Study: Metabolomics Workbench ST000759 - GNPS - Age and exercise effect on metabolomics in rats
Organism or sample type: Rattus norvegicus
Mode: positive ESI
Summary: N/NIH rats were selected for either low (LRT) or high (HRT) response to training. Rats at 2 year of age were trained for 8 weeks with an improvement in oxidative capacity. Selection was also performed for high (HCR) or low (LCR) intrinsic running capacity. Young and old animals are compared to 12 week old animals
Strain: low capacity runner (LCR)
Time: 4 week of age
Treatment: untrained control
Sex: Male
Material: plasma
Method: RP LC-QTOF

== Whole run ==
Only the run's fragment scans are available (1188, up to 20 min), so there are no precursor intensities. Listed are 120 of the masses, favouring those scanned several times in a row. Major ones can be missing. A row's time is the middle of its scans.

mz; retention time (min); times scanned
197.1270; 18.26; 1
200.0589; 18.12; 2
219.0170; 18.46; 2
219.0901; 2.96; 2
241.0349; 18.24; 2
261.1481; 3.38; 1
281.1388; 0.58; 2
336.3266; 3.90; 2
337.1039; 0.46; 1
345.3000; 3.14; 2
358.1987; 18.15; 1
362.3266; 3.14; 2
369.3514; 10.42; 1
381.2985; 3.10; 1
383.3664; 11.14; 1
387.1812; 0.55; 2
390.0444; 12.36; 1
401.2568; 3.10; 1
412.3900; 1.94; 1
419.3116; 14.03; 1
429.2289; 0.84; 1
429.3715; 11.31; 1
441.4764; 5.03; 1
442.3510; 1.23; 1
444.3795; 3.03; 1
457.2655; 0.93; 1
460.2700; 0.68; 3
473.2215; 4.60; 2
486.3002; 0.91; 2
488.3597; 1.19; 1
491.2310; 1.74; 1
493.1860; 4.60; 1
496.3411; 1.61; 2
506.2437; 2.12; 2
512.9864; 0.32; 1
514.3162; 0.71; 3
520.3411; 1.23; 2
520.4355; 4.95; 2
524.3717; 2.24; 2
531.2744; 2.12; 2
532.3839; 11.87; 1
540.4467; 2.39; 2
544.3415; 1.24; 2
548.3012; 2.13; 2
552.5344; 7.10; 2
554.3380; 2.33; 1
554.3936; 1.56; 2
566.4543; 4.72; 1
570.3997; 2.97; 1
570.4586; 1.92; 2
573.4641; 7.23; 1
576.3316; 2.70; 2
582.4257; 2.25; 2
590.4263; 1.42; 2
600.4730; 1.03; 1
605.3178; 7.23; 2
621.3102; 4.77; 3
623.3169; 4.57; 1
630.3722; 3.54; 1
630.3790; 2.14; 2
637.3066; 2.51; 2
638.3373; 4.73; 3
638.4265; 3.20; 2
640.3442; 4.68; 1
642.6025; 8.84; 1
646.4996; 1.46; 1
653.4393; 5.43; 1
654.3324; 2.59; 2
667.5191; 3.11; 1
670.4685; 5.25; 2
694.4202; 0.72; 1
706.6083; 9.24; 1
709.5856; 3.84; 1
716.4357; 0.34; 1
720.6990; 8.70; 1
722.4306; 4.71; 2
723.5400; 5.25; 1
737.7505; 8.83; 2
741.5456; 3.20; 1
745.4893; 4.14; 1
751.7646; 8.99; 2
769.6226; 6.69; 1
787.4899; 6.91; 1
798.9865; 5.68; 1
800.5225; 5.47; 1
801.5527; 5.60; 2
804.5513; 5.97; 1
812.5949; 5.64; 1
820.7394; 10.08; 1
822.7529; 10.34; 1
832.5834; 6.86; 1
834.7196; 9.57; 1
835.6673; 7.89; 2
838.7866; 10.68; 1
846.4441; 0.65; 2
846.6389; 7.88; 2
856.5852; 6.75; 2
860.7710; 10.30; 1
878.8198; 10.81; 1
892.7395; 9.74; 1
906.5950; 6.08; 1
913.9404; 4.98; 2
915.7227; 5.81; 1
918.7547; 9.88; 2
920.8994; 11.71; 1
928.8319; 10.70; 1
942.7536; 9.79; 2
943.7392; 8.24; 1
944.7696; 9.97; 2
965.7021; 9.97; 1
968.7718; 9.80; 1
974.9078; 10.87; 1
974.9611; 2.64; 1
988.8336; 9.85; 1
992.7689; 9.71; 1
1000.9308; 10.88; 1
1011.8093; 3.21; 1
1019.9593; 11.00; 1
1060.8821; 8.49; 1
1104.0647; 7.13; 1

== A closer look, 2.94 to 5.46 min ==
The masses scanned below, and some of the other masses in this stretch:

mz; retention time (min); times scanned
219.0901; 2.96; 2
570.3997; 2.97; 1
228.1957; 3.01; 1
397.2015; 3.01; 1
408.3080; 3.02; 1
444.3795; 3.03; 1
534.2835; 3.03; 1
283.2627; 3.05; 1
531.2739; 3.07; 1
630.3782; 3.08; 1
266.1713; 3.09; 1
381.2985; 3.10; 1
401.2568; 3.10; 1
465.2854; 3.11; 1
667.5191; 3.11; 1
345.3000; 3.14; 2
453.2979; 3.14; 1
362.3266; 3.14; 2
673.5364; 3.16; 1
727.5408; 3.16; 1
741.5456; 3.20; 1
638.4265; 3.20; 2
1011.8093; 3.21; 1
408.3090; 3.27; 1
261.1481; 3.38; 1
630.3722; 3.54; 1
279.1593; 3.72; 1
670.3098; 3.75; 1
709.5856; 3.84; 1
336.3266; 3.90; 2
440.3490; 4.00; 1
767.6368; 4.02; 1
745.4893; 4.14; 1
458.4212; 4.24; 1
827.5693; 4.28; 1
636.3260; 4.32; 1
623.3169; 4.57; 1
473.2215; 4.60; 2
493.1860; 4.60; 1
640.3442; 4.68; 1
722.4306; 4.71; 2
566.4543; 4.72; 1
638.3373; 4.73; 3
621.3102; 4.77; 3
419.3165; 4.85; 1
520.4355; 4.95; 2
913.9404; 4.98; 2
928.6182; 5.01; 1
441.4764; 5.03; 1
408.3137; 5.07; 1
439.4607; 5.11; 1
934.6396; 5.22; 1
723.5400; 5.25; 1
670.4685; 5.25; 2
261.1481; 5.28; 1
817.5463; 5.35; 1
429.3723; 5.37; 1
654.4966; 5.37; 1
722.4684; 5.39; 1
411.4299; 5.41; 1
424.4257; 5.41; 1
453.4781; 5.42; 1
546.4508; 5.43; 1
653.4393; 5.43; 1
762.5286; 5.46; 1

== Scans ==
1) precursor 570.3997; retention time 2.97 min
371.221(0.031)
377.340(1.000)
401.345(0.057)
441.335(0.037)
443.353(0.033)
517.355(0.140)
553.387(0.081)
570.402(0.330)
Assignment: Tentatively CCCCCCCCCCCCCCCCCCCc1cc(O)cc(OC2OC(C(=O)O)C(O)C(O)C2O)c1 or a related isomer (C31H52O8, [M+NH4]+). Estimated probability 0.68.
Peak assignments: 377.340 C25H45O2+; 401.345 C27H45O2+; 517.355 C31H49O6+; 570.402 C31H56NO8+ (precursor)

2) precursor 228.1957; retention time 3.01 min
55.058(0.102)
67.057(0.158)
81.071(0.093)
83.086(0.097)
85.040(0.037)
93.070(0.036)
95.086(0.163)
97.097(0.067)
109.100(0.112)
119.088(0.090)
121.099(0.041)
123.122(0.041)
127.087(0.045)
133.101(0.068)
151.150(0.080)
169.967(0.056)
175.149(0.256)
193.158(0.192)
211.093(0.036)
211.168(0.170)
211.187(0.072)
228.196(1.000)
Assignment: Composition C13H26NO2+; not identified further. A better scan would help confirm this.

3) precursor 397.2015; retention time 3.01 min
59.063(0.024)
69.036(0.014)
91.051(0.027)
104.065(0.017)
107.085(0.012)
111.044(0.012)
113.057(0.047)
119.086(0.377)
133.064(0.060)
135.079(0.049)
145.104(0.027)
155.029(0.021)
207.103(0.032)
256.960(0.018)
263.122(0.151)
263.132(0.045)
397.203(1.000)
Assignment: Composition C24H29O5+; not identified further. A better scan would help confirm this. Estimated probability 0.96.
Peak assignments: 119.086 C9H11+; 133.064 C9H9O+; 397.203 C24H29O5+ (precursor)

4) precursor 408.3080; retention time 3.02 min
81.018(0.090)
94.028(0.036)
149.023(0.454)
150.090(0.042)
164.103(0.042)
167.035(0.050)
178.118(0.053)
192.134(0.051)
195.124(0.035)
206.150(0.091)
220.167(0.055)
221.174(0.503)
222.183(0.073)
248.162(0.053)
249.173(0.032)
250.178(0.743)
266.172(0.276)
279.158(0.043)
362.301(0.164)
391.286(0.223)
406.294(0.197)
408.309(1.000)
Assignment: Best ion formula, uncertain: C24H42NO4+. A better scan would help confirm this.

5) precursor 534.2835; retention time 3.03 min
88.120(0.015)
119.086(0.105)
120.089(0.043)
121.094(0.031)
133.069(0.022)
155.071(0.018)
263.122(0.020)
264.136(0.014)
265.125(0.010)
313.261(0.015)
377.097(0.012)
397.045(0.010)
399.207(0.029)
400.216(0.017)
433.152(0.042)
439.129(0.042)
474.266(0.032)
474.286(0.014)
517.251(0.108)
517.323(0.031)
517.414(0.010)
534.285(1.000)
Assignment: Fragments with one fitting formula: 155.071 C8H11O3+, 119.086 C9H11+. Formula: undetermined. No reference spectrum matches.

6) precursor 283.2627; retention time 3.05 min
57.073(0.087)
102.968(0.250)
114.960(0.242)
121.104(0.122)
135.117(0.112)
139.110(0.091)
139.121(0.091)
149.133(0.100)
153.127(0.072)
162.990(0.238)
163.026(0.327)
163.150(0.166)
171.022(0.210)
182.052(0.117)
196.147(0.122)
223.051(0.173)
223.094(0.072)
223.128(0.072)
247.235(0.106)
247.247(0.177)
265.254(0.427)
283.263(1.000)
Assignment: Composition C18H35O2+; not identified further.

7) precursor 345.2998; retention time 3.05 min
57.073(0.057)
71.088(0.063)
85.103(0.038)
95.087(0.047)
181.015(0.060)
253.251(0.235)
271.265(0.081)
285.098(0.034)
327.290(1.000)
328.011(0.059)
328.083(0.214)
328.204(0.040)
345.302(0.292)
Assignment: Likely formula C20H40O4 ([M+H]+, ion C20H41O4+). A better scan would help confirm this. Estimated probability 0.84.
Peak assignments: 271.265 C17H35O2+; 327.290 C20H39O3+; 345.302 C20H41O4+ (precursor)

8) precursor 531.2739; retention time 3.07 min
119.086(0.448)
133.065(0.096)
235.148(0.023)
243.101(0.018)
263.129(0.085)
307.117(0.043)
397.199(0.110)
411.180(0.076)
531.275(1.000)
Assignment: Best ion formula, uncertain: C33H39O6+. Another ion of the same compound would help confirm this. Estimated probability 0.76.
Peak assignments: 119.086 C9H11+; 133.065 C9H9O+; 235.148 C18H19+; 263.129 C15H19O4+; 307.117 C16H19O6+; 411.180 C24H27O6+; 531.275 C33H39O6+ (precursor)

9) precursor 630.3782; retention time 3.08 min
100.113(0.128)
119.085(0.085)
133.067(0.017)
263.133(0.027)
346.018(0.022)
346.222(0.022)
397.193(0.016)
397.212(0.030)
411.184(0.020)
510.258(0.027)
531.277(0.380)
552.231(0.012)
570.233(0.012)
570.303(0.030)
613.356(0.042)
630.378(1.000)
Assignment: Fragments with one fitting formula: 119.085 C9H11+, 100.113 C6H14N+. Formula: undetermined. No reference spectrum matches.

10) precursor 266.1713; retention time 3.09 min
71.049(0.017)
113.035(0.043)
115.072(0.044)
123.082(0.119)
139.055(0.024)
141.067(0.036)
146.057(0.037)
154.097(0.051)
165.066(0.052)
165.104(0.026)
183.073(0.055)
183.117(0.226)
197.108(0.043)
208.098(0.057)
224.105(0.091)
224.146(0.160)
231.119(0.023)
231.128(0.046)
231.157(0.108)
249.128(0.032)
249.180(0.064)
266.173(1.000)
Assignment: Best ion formula, uncertain: C13H25NNaO3+. Another ion of the same compound would help confirm this.

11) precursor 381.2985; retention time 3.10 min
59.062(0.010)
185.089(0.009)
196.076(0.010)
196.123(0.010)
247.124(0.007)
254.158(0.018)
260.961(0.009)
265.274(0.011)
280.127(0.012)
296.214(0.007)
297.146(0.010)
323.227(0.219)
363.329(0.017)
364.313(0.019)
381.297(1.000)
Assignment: Best ion formula, uncertain: C21H42NaO4+. Another ion of the same compound would help confirm this.

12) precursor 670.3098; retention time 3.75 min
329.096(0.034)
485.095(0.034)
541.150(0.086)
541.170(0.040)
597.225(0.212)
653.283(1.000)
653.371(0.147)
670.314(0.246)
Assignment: Losses from the precursor: NH3 to 653.283. Formula: undetermined. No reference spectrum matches.

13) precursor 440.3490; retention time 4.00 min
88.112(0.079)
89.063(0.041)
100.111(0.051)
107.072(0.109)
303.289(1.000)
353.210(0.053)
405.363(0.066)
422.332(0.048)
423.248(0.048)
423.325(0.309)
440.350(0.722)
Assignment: Ranked ion formulas (unconfirmed): C24H46N3O4+ 0.88. If right, neutral C24H45N3O4, [M+H]+. If C24H46N3O4+: assigned ions: 423.325 C24H43N2O4+, 303.289 C18H39O3+, 88.112 C5H14N+. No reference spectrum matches.

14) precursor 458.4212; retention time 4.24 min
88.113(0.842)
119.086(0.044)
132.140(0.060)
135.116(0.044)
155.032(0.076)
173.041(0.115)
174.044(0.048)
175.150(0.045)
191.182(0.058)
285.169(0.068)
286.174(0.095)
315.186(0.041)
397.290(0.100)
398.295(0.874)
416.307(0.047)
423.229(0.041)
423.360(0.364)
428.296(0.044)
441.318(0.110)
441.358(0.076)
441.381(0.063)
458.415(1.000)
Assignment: Fragments with one fitting formula: 135.116 C10H15+, 119.086 C9H11+. Formula: undetermined. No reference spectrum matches.

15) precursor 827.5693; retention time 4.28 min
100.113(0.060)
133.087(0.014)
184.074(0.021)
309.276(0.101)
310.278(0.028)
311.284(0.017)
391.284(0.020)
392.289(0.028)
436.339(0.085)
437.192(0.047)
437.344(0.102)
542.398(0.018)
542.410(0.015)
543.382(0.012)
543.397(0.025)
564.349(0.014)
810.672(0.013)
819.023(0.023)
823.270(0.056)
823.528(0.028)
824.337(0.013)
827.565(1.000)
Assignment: Fragments with one fitting formula: 133.087 C6H13O3+, 100.113 C6H14N+. Formula: undetermined. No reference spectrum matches.

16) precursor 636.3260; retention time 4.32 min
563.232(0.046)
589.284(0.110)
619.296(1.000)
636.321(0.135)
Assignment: Ranked ion formulas (unconfirmed): C29H50NO14+ 0.21. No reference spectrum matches.

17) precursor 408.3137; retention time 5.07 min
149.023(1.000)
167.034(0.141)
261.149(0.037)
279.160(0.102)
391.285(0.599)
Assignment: Likely formula C24H38O4 ([M+NH4]+, ion C24H42NO4+). Estimated probability 0.87. Likely class: Benzene and substituted derivatives.
Peak assignments: 149.023 C8H5O3+; 167.034 C8H7O4+; 279.160 C16H23O4+; 391.285 C24H39O4+

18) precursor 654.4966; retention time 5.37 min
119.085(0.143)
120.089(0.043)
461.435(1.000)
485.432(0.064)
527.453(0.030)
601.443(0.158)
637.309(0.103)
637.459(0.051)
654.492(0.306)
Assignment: Likely formula C37H64O8 ([M+NH4]+, ion C37H68NO8+). Estimated probability 0.77.
Peak assignments: 119.085 C9H11+; 461.435 C31H57O2+; 654.492 C37H68NO8+ (precursor)

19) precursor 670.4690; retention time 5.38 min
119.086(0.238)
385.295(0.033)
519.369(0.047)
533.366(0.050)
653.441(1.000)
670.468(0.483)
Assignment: Likely formula C40H60O7 ([M+NH4]+, ion C40H64NO7+). Estimated probability 0.79.
Peak assignments: 119.086 C9H11+; 519.369 C31H51O6+; 653.441 C40H61O7+; 670.468 C40H64NO7+ (precursor)

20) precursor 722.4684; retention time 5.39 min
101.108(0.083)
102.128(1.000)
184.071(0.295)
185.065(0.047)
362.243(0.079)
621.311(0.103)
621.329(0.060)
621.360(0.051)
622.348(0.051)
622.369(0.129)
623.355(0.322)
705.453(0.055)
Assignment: Fragments with one fitting formula: 102.128 C6H16N+, 101.108 C5H13N2+. Formula: undetermined. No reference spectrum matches.

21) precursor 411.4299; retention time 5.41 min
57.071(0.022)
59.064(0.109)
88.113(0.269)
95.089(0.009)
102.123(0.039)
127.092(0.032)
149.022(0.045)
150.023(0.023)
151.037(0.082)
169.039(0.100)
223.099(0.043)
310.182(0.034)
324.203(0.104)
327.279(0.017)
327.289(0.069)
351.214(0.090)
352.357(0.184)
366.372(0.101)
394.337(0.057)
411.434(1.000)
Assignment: Losses from the precursor: C2H7N to 366.372, C3H9N to 352.357. Fragments with one fitting formula: 88.113 C5H14N+, 57.071 C4H9+. Formula: undetermined. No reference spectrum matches.

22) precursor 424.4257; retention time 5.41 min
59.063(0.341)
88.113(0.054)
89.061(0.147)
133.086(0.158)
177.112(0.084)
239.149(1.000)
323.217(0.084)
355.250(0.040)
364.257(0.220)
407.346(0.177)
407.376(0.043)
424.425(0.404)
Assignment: Fragments with one fitting formula: 89.061 C4H9O2+, 88.113 C5H14N+. Formula: undetermined. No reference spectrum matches.

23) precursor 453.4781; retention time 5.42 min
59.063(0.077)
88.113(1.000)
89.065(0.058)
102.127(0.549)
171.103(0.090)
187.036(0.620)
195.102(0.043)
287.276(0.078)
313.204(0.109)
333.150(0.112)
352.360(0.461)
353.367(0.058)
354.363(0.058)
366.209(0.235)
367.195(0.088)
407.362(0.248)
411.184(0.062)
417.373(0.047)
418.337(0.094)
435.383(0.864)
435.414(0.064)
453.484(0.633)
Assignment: Best ion formula, uncertain: C29H61N2O+. A better scan would help confirm this.

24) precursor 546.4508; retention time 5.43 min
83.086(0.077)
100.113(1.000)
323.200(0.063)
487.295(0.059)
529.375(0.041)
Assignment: Fragments with one fitting formula: 100.113 C6H14N+, 83.086 C6H11+. Formula: undetermined. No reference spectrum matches.

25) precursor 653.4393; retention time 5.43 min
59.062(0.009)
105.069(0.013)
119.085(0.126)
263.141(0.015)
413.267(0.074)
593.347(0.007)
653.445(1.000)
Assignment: Best ion formula, uncertain: C40H61O7+. Another ion of the same compound would help confirm this. Estimated probability 0.72.
Peak assignments: 105.069 C8H9+; 119.085 C9H11+; 653.445 C40H61O7+ (precursor)

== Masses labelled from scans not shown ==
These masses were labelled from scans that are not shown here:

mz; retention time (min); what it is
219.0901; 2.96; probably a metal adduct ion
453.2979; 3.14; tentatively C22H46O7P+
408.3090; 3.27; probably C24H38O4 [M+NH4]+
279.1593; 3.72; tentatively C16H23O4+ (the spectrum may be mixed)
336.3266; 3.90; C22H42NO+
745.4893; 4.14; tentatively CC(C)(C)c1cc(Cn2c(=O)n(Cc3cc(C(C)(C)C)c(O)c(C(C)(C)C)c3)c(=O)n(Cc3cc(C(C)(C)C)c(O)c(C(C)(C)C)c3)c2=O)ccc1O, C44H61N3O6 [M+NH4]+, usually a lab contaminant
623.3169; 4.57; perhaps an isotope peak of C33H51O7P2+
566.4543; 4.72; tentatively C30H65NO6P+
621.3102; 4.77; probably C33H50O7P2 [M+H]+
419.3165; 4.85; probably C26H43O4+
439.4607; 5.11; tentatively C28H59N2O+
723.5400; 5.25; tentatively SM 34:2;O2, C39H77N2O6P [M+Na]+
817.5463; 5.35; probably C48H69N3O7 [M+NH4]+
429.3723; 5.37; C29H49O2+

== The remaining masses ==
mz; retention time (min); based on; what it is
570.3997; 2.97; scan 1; tentatively CCCCCCCCCCCCCCCCCCCc1cc(O)cc(OC2OC(C(=O)O)C(O)C(O)C2O)c1 or an isomer, C31H52O8 [M+NH4]+
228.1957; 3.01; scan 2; probably C13H26NO2+
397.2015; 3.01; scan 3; probably C24H29O5+
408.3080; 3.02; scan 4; tentatively C24H42NO4+
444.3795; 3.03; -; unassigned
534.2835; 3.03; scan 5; unassigned
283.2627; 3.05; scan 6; probably C18H35O2+
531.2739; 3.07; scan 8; tentatively C33H39O6+
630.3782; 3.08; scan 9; unassigned
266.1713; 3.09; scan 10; tentatively C13H25NNaO3+
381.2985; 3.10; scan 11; tentatively C21H42NaO4+
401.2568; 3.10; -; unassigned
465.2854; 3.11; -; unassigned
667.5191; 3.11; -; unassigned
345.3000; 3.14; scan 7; probably C20H40O4 [M+H]+
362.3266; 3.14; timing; probably [M+NH4]+ of the molecule that gives 345.3000 (C20H40O4)
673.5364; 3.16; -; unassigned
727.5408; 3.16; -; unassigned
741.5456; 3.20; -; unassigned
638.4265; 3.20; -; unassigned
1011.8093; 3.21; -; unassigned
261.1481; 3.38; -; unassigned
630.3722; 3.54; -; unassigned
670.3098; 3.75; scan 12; unassigned
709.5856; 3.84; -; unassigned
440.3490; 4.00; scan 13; unassigned
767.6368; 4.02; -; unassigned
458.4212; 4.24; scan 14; unassigned
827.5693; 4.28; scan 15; unassigned
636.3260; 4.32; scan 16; unassigned
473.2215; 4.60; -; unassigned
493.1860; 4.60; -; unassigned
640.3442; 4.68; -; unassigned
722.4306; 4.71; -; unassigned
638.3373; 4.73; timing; probably [M+NH4]+ of the molecule that gives 621.3102 (C33H50O7P2)
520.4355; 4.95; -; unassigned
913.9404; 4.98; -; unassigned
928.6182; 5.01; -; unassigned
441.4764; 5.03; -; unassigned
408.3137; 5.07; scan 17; probably C24H38O4 [M+NH4]+
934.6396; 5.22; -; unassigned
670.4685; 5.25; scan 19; probably C40H60O7 [M+NH4]+
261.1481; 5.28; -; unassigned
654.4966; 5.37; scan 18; probably C37H64O8 [M+NH4]+
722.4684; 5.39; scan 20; unassigned
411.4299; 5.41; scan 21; unassigned
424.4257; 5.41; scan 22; unassigned
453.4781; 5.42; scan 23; tentatively C29H61N2O+
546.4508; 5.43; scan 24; unassigned
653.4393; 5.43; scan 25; tentatively C40H61O7+
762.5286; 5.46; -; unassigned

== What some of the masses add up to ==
- At 3.14 min, 2 masses probably come from one molecule, C20H40O4: 345.3000 [M+H]+ and 362.3266 [M+NH4]+.
- At 4.77 min, 2 masses probably come from one molecule, C33H50O7P2: 621.3102 [M+H]+ and 638.3373 [M+NH4]+.